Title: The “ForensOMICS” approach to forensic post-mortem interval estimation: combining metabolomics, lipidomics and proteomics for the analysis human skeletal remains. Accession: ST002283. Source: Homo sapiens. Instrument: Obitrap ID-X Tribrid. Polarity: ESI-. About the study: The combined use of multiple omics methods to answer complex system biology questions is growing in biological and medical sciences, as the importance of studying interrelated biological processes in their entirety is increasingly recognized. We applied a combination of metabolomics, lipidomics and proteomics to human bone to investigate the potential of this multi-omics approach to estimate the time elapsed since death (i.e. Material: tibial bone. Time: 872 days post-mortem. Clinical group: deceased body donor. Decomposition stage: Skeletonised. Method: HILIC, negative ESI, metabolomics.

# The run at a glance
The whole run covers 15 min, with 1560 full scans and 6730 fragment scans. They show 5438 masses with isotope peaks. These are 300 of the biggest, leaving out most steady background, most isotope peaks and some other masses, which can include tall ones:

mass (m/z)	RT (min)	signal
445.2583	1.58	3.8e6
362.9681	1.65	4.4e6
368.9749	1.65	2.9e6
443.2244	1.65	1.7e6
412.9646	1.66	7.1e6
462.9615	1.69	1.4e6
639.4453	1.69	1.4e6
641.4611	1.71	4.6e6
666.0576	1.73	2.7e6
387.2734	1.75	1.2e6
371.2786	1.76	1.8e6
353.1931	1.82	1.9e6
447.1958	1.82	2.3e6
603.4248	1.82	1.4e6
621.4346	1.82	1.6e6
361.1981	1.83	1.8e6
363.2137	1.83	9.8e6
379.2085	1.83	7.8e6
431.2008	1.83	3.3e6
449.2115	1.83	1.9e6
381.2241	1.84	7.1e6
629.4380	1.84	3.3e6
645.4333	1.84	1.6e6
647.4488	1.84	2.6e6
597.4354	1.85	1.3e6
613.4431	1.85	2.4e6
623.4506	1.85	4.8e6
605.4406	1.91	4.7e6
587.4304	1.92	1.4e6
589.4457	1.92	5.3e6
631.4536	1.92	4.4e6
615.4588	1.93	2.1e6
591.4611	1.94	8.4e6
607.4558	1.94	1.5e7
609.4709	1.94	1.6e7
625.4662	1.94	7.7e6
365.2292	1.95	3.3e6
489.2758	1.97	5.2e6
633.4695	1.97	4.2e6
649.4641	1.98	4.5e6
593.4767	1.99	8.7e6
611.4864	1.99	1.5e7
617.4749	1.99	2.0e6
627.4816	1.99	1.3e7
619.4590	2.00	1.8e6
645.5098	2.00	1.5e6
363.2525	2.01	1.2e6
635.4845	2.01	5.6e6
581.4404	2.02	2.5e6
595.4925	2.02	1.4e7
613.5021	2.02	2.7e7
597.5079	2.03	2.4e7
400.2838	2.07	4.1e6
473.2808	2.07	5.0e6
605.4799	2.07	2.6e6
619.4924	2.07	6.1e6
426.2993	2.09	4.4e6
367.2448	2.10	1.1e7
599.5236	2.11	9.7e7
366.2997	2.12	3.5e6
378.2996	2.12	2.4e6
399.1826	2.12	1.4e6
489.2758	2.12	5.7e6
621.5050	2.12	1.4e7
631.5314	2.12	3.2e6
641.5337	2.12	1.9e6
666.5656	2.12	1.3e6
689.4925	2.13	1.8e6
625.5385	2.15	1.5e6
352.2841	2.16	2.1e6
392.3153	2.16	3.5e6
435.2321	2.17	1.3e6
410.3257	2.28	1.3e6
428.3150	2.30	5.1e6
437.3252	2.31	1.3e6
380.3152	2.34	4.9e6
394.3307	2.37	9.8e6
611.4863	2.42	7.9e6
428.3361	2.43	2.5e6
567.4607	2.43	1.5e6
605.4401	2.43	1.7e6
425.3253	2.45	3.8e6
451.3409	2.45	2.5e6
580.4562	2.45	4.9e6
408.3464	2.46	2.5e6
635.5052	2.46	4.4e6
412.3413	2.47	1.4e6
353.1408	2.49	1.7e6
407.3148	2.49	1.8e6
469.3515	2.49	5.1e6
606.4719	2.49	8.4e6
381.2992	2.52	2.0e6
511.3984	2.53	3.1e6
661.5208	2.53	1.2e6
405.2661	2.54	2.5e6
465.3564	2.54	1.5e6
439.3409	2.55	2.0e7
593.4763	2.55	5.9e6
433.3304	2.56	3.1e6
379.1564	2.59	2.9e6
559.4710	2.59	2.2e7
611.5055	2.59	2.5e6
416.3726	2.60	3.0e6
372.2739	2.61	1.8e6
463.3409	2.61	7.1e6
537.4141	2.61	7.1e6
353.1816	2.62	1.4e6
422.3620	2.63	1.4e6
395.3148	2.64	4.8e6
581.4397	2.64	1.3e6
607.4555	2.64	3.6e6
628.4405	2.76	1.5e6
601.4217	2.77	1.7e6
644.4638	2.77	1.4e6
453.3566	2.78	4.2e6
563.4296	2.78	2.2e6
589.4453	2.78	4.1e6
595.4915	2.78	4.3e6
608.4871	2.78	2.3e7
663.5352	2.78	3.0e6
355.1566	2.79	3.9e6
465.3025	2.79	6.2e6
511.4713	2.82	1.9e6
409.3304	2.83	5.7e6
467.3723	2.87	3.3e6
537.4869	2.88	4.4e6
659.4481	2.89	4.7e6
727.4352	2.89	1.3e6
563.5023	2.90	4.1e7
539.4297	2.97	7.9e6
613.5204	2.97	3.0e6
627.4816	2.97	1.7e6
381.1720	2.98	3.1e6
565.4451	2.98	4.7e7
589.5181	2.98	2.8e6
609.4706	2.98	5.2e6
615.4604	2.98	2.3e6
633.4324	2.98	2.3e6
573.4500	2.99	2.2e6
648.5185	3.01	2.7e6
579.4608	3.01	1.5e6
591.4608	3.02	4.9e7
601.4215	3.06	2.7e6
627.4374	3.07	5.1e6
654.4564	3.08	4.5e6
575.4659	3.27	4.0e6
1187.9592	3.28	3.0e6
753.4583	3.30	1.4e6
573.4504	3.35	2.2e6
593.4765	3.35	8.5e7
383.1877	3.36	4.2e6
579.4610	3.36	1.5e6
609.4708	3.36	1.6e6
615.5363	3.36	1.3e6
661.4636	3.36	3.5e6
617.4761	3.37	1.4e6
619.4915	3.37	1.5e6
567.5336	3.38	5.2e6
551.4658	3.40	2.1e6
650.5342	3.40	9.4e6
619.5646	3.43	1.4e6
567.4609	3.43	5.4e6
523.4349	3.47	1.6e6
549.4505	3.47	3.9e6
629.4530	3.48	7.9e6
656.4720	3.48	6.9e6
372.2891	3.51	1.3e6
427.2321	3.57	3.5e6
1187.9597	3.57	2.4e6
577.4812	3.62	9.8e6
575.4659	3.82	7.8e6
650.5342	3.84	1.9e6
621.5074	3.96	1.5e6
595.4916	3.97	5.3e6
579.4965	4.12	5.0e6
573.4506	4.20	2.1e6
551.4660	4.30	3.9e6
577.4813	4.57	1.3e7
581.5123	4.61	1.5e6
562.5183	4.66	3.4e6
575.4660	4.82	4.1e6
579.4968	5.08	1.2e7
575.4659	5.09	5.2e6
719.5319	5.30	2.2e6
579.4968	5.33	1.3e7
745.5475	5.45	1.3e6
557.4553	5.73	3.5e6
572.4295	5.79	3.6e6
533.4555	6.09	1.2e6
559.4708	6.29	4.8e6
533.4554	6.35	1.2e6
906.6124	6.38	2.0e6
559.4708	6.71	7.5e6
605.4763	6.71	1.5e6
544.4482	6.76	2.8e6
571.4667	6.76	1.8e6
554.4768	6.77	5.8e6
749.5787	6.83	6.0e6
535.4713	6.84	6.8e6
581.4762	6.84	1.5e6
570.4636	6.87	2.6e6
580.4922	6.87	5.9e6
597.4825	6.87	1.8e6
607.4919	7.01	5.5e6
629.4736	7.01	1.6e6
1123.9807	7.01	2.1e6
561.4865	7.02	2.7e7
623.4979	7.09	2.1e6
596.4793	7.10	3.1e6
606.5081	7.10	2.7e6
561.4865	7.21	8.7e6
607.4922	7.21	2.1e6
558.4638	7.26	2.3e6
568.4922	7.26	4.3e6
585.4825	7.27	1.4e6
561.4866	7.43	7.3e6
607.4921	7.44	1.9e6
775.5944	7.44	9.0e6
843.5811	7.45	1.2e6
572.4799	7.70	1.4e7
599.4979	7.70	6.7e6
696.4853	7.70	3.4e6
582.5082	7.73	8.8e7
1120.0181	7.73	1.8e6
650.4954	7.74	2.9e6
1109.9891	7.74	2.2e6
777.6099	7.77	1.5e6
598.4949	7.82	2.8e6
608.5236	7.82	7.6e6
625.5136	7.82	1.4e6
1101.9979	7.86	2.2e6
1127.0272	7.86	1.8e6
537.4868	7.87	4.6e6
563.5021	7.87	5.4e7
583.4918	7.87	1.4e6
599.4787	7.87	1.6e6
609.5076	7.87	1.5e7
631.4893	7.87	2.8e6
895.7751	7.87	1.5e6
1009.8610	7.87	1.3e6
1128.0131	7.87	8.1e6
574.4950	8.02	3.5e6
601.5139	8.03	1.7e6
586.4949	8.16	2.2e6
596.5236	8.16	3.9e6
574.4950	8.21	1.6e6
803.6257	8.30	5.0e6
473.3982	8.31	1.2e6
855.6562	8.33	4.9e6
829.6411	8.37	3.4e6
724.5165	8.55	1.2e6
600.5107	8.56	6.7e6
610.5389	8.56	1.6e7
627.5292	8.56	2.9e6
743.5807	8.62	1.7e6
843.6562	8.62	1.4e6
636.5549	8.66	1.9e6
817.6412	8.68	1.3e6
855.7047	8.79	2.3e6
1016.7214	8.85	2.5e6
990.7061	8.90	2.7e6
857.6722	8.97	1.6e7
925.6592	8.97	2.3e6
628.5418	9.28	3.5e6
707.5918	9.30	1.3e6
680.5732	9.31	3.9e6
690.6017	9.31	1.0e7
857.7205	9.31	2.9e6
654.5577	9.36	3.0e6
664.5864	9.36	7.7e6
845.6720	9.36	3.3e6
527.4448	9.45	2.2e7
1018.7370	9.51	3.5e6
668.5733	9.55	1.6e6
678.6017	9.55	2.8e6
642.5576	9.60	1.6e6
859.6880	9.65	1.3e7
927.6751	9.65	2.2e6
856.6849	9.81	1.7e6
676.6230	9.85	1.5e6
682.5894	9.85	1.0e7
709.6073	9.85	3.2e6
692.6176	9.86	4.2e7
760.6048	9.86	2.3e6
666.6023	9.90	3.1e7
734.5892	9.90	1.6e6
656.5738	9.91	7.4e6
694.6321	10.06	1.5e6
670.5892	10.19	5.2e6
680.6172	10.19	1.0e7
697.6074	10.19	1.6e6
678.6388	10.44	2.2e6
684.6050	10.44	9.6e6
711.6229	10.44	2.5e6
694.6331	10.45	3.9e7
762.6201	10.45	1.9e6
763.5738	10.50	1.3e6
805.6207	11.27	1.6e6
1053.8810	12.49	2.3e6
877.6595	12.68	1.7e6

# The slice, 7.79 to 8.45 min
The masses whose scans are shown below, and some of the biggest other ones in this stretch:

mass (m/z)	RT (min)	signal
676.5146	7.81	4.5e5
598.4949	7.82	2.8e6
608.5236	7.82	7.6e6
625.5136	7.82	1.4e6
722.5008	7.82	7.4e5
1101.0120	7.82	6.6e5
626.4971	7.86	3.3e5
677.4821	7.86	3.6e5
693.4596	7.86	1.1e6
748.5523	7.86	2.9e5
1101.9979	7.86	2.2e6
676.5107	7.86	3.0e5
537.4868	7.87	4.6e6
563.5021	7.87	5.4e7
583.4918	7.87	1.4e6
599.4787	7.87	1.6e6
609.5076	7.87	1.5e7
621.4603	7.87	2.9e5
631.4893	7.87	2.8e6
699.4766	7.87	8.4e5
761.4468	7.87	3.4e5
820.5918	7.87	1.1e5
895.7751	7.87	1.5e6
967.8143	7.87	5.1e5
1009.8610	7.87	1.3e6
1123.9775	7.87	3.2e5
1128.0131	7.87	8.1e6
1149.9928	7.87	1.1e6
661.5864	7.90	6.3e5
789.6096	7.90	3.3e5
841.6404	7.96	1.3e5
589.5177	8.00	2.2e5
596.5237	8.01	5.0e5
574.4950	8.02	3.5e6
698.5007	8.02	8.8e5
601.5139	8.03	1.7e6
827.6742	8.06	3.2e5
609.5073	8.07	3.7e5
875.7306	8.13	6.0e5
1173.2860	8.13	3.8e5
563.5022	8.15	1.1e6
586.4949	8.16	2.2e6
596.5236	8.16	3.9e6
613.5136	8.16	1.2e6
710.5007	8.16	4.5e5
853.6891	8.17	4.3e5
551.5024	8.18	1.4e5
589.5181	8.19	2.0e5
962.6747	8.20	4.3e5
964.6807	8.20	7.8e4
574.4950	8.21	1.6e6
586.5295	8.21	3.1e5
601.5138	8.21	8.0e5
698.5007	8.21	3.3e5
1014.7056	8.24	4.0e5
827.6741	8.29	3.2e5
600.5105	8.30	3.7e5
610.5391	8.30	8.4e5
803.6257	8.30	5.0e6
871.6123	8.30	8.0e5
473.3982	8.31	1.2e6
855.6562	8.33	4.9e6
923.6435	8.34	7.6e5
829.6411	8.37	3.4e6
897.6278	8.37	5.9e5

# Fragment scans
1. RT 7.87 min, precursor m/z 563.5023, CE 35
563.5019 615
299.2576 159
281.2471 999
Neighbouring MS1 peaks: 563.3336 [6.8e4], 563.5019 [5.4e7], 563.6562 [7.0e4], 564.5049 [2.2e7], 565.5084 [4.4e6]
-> The ion is C36H67O4-. (p = 0.96).
Peak formulas, by exact mass: 563.5019: C36H67O4- (precursor); 299.2576: C18H35O3-; 281.2471: C18H33O2-

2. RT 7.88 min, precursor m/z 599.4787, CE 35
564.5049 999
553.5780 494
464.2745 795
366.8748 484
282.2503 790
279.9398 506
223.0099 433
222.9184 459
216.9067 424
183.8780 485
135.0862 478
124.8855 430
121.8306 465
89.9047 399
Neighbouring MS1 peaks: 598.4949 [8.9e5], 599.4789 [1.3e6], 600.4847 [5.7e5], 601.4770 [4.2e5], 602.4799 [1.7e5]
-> Appears at about the same time as scan 1, and the two masses fit one molecule, C36H68O4, as [M-H]- there and [M+Cl]- here. So this ion is probably C36H68ClO4-.

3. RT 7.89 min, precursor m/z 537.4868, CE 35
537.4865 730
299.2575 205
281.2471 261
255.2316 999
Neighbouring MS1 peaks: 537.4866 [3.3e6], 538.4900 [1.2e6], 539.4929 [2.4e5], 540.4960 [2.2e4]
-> The ion is C34H65O4-. (p = 0.99).
Peak formulas, by exact mass: 537.4865: C34H65O4- (precursor); 299.2575: C18H35O3-; 281.2471: C18H33O2-; 255.2316: C16H31O2-

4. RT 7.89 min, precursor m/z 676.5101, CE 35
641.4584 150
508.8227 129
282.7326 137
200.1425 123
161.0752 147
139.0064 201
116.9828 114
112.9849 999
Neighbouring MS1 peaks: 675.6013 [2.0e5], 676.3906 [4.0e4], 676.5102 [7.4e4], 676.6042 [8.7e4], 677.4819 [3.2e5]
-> The ion is C38H71NNaO7-. Another ion of the same compound would help confirm this. (p = 0.98).
Peak formulas, by exact mass: 116.9828: C3HO5-; 112.9849: C2H2NaO4-

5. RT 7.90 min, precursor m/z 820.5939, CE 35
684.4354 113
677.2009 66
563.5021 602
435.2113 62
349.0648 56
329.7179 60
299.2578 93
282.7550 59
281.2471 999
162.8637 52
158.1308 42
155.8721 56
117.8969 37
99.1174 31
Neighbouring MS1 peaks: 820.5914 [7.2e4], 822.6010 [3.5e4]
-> Tentatively the lipid PC 35:1 (C43H84NO8P, [M+HCOO]-). The selected precursor is its M+2 isotope peak. (p = 0.67)

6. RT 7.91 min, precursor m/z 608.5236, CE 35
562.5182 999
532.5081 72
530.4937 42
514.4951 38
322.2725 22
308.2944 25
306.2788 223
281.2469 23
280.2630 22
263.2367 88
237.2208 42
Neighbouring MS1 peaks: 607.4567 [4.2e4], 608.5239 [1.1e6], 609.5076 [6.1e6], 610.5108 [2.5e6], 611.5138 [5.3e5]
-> The ion is C37H70NO5-. (p = 1.00).
Peak formulas, by exact mass: 562.5182: C36H68NO3-; 532.5081: C35H66NO2-; 530.4937: C35H64NO2-; 306.2788: C20H36NO-; 263.2367: C18H31O-; 237.2208: C16H29O-

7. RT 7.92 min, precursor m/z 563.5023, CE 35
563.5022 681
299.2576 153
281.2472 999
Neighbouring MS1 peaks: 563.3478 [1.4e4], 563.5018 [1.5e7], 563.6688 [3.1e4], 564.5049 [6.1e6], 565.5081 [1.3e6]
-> The ion is C36H67O4-. (p = 0.96).
Peak formulas, by exact mass: 563.5022: C36H67O4- (precursor); 299.2576: C18H35O3-; 281.2472: C18H33O2-

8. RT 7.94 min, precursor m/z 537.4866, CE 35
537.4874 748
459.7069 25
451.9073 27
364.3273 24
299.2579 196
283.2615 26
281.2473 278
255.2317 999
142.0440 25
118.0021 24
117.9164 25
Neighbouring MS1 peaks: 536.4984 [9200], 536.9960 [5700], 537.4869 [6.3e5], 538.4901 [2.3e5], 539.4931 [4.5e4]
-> The ion is C34H65O4-. (p = 0.99). Likely class: Fatty Acyls.
Peak formulas, by exact mass: 537.4874: C34H65O4- (precursor); 299.2579: C18H35O3-; 281.2473: C18H33O2-; 255.2317: C16H31O2-

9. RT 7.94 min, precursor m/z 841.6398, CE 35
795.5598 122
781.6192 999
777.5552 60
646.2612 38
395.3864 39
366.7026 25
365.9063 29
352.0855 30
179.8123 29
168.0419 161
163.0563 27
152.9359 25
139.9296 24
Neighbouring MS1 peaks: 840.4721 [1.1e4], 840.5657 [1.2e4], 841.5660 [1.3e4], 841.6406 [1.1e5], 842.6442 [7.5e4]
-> The ion is C47H90N2O8P-. (p = 0.99).
Peak formulas, by exact mass: 781.6192: C45H86N2O6P-; 168.0419: C4H11NO4P-

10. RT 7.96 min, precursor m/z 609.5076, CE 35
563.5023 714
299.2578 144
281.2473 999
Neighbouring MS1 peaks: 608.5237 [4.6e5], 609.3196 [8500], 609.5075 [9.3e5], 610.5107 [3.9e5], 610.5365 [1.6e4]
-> Elutes with scan 1, and together they fit one molecule, C36H68O4, as [M-H]- there and [M+HCOO]- here. The ion is then C37H69O6-.
Peak formulas, by exact mass: 563.5023: C36H67O4-; 299.2578: C18H35O3-; 281.2473: C18H33O2-

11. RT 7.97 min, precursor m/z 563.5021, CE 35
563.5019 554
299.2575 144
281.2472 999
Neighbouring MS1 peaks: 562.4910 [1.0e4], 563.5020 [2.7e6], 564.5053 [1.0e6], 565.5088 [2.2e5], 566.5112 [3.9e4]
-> The ion is C36H67O4-. (p = 0.96).
Peak formulas, by exact mass: 563.5019: C36H67O4- (precursor); 299.2575: C18H35O3-; 281.2472: C18H33O2-

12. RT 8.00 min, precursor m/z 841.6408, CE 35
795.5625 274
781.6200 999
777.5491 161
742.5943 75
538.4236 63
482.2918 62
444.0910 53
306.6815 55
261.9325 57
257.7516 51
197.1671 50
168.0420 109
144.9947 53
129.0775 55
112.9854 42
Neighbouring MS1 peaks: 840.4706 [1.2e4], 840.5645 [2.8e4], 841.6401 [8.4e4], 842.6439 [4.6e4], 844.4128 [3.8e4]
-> The ion is C47H90N2O8P-. (p = 0.99).
Peak formulas, by exact mass: 781.6200: C45H86N2O6P-; 538.4236: C28H61NO6P-; 197.1671: C11H21N2O-; 168.0420: C4H11NO4P-

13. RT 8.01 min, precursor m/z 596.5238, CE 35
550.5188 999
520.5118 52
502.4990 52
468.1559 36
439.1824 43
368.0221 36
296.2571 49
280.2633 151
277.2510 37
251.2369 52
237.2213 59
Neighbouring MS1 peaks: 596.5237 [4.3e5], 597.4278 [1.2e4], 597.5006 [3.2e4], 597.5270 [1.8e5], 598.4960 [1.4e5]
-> The ion is C36H70NO5-. (p = 1.00).
Peak formulas, by exact mass: 550.5188: C35H68NO3-; 520.5118: C34H66NO2-; 502.4990: C34H64NO-; 296.2571: C18H34NO2-; 280.2633: C18H34NO-; 251.2369: C17H31O-; 237.2213: C16H29O-

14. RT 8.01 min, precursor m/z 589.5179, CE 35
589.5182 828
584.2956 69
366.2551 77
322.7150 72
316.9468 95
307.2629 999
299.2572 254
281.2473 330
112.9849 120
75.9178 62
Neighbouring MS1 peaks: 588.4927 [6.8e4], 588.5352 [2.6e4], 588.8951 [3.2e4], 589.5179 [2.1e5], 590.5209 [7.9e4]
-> The ion is C38H69O4-. (p = 0.99).
Peak formulas, by exact mass: 589.5182: C38H69O4- (precursor); 307.2629: C20H35O2-; 299.2572: C18H35O3-; 281.2473: C18H33O2-

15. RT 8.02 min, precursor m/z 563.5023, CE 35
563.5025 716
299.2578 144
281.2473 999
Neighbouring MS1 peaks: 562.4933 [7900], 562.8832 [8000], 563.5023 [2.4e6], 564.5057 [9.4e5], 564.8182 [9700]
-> The ion is C36H67O4-. (p = 0.96).
Peak formulas, by exact mass: 563.5025: C36H67O4- (precursor); 299.2578: C18H35O3-; 281.2473: C18H33O2-

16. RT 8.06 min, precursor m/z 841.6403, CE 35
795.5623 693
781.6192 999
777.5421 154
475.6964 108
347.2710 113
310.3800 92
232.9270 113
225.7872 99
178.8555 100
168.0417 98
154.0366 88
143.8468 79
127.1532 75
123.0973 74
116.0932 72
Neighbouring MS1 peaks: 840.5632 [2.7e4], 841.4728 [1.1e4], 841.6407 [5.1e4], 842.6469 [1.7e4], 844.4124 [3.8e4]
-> Formula only (level 4): ion C47H90N2O8P-; adduct uncertain.
Peak formulas, by exact mass: 781.6192: C45H86N2O6P-; 168.0417: C4H11NO4P-

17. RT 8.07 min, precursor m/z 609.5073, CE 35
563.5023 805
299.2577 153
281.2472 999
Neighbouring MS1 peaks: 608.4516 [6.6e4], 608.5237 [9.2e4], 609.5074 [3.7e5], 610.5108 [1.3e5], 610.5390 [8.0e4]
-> The ion is C37H69O6-. (p = 0.95).
Peak formulas, by exact mass: 563.5023: C36H67O4-; 299.2577: C18H35O3-; 281.2472: C18H33O2-

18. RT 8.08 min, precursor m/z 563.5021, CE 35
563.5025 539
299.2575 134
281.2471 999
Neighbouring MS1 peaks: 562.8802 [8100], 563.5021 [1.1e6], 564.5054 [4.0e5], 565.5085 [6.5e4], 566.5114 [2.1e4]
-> The ion is C36H67O4-. (p = 1.00).
Peak formulas, by exact mass: 563.5025: C36H67O4- (precursor); 299.2575: C18H35O3-; 281.2471: C18H33O2-

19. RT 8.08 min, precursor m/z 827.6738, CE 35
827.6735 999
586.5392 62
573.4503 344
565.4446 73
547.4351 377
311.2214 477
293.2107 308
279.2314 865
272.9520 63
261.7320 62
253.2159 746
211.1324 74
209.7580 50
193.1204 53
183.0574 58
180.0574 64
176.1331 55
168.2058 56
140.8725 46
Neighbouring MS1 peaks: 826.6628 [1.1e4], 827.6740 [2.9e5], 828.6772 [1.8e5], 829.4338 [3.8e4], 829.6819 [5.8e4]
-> Best ion formula, uncertain: C52H91O7-. (p = 0.68).
Peak formulas, by exact mass: 827.6735: C52H91O7- (precursor); 573.4503: C36H61O5-; 565.4446: C34H61O6-; 547.4351: C34H59O5-; 311.2214: C18H31O4-; 293.2107: C18H29O3-; 279.2314: C18H31O2-; 253.2159: C16H29O2-; 211.1324: C12H19O3-

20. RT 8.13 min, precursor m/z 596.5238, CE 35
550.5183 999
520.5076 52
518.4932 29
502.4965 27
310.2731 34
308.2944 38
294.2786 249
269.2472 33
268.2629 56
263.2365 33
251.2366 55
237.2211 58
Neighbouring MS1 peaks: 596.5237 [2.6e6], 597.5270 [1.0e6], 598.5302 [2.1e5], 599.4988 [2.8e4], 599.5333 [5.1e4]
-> Lipid Cer 35:1;O2 (C35H69NO3, [M+HCOO]-), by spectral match.
Peak formulas, by exact mass: 550.5183: C35H68NO3-; 502.4965: C34H64NO-; 294.2786: C19H36NO-; 269.2472: C17H33O2-; 268.2629: C17H34NO-; 263.2365: C18H31O-; 251.2366: C17H31O-; 237.2211: C16H29O-

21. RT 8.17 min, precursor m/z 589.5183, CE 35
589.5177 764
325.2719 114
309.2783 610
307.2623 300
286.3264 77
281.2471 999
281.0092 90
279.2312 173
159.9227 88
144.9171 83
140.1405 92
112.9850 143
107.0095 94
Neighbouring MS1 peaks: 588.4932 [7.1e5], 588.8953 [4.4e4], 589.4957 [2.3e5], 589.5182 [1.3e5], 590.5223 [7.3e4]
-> The ion is C38H69O4-. (p = 1.00).
Peak formulas, by exact mass: 589.5177: C38H69O4- (precursor); 325.2719: C20H37O3-; 309.2783: C20H37O2-; 307.2623: C20H35O2-; 281.2471: C18H33O2-; 279.2312: C18H31O2-

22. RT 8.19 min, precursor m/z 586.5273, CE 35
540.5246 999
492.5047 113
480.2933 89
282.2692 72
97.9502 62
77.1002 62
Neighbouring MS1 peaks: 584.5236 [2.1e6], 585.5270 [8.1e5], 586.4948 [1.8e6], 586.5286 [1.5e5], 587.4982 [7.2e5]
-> Reads as inorganic or metal-containing ion. (p = 0.65) The spectrum may be mixed.

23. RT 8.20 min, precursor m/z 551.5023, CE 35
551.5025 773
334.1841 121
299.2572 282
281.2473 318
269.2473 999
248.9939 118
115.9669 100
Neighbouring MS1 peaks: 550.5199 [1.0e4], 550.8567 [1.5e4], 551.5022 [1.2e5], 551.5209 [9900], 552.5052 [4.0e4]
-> The ion is C35H67O4-. (p = 0.93).
Peak formulas, by exact mass: 551.5025: C35H67O4- (precursor); 299.2572: C18H35O3-; 281.2473: C18H33O2-; 269.2473: C17H33O2-

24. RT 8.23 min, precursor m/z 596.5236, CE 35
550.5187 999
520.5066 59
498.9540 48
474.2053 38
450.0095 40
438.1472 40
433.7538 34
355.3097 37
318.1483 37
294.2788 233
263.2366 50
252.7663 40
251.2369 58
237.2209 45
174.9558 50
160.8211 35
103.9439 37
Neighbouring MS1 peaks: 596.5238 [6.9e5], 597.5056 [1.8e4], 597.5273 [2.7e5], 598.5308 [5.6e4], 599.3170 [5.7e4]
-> The ion is C36H70NO5-. (p = 1.00).
Peak formulas, by exact mass: 550.5187: C35H68NO3-; 520.5066: C34H66NO2-; 294.2788: C19H36NO-; 263.2366: C18H31O-; 251.2369: C17H31O-; 237.2209: C16H29O-

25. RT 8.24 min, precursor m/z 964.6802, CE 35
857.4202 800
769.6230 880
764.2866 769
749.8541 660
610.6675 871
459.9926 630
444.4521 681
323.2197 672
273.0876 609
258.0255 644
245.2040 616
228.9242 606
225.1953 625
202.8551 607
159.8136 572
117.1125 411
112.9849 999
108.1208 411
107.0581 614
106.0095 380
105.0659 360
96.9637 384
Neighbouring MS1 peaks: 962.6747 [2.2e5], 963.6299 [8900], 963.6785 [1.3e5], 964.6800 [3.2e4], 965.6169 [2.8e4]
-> Best ion formula, uncertain: C51H96NO15-. The selected precursor is its M+2 isotope peak.

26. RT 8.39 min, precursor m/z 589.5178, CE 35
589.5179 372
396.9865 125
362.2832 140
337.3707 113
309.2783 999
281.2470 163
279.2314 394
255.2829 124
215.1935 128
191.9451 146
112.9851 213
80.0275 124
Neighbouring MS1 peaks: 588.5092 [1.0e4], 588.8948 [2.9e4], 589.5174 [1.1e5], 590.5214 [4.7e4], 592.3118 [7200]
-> The ion is C38H69O4-. (p = 0.97).
Peak formulas, by exact mass: 589.5179: C38H69O4- (precursor); 309.2783: C20H37O2-; 281.2470: C18H33O2-; 279.2314: C18H31O2-

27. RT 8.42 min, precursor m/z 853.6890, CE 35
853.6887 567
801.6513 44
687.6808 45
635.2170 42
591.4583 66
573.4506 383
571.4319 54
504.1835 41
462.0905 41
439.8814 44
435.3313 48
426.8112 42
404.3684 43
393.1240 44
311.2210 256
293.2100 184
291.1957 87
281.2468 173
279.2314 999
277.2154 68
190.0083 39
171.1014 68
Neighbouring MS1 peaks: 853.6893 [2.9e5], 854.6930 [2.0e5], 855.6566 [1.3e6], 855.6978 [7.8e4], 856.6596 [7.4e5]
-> Best ion formula, uncertain: C54H93O7-. (p = 0.77).
Peak formulas, by exact mass: 853.6887: C54H93O7- (precursor); 801.6513: C50H89O7-; 687.6808: C50H87-; 591.4583: C36H63O6-; 573.4506: C36H61O5-; 571.4319: C36H59O5-; 435.3313: C23H47O7-; 311.2210: C18H31O4-; 293.2100: C18H29O3-; 291.1957: C18H27O3-; 281.2468: C18H33O2-; 279.2314: C18H31O2-; 277.2154: C18H29O2-; 171.1014: C9H15O3-

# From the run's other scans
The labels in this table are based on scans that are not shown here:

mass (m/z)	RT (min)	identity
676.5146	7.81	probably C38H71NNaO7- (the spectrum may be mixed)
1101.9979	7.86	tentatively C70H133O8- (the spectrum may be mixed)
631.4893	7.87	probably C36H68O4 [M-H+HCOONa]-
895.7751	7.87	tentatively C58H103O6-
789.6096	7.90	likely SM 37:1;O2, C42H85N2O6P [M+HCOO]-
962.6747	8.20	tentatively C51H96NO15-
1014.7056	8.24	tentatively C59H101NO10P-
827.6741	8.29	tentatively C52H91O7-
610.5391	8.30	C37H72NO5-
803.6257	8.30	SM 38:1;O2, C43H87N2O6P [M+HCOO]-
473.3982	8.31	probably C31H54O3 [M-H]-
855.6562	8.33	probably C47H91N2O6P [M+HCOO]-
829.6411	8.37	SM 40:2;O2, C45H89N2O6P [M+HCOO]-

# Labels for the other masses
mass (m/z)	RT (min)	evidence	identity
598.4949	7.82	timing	probably [M+Cl]- of the molecule that gives 608.5236 (C36H69NO3)
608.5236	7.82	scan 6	C37H70NO5-, which with 598.4949 and 625.5136 fits [M+HCOO]- of C36H69NO3
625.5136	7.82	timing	probably [M+NO3]- of the molecule that gives 608.5236 (C36H69NO3)
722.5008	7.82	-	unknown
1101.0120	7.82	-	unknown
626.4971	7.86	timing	probably [M+NO3]- of the molecule that gives 631.4893 (C36H68O4)
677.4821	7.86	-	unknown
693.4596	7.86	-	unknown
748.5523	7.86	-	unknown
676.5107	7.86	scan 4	probably C38H71NNaO7-
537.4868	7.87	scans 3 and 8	C34H65O4-
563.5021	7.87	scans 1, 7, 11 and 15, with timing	probably [M-H]- of the molecule that gives 631.4893 (C36H68O4)
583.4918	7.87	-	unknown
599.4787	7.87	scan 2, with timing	probably [M+Cl]- of the molecule that gives 631.4893 (C36H68O4)
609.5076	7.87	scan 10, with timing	probably [M+HCOO]- of the molecule that gives 631.4893 (C36H68O4)
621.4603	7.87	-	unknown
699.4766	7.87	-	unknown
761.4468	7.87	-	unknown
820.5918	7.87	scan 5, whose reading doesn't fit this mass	unknown
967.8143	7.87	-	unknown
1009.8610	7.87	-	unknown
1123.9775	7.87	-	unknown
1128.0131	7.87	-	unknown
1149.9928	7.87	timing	probably [2M+Na-2H]- of the molecule that gives 631.4893 (C36H68O4)
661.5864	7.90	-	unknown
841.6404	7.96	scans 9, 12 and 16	C47H90N2O8P-
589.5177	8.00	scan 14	C38H69O4-
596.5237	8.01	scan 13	C36H70NO5-
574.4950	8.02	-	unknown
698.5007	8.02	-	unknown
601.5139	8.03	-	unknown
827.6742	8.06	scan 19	tentatively C52H91O7-
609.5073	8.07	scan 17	C37H69O6-
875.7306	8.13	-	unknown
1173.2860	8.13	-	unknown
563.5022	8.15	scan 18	C36H67O4-
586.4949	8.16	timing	probably [M+Cl]- of the molecule that gives 596.5236 (putatively Cer 35:1;O2)
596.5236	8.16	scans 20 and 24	putatively Cer 35:1;O2, C35H69NO3 [M+HCOO]-
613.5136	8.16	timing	probably [M+NO3]- of the molecule that gives 596.5236 (putatively Cer 35:1;O2)
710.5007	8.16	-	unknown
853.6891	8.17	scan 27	tentatively C54H93O7-
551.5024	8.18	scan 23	C35H67O4-
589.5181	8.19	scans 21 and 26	C38H69O4-
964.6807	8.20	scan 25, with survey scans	probably an isotope peak of 962.6747
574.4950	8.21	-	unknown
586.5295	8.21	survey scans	probably an isotope peak of 584.5237
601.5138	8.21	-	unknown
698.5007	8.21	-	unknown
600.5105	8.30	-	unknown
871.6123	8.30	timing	probably [M+HCOO+HCOONa]- of the molecule that gives 803.6257 (SM 38:1;O2)
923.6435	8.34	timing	probably [M+HCOO+HCOONa]- of the molecule that gives 855.6562 (C47H91N2O6P)
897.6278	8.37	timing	probably [M+HCOO+HCOONa]- of the molecule that gives 829.6411 (SM 40:2;O2)

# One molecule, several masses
- At 7.82 min, 3 masses probably come from one molecule, C36H69NO3: 608.5236 [M+HCOO]-, 598.4949 [M+Cl]- and 625.5136 [M+NO3]-.
- At 7.87 min, 6 masses probably come from one molecule, C36H68O4: 631.4893 [M-H+HCOONa]-, 563.5021 [M-H]-, 609.5076 [M+HCOO]-, 599.4787 [M+Cl]-, 626.4971 [M+NO3]- and 1149.9928 [2M+Na-2H]-.
- At 8.16 min, 3 masses probably come from one molecule, putatively Cer 35:1;O2 (C35H69NO3): 596.5236 [M+HCOO]-, 586.4949 [M+Cl]- and 613.5136 [M+NO3]-.
- At 8.30 min, 2 masses probably come from one molecule, SM 38:1;O2 (C43H87N2O6P): 803.6257 [M+HCOO]- and 871.6123 [M+HCOO+HCOONa]-.
- At 8.33 min, 2 masses probably come from one molecule, C47H91N2O6P: 855.6562 [M+HCOO]- and 923.6435 [M+HCOO+HCOONa]-.
- At 8.37 min, 2 masses probably come from one molecule, SM 40:2;O2 (C45H89N2O6P): 829.6411 [M+HCOO]- and 897.6278 [M+HCOO+HCOONa]-.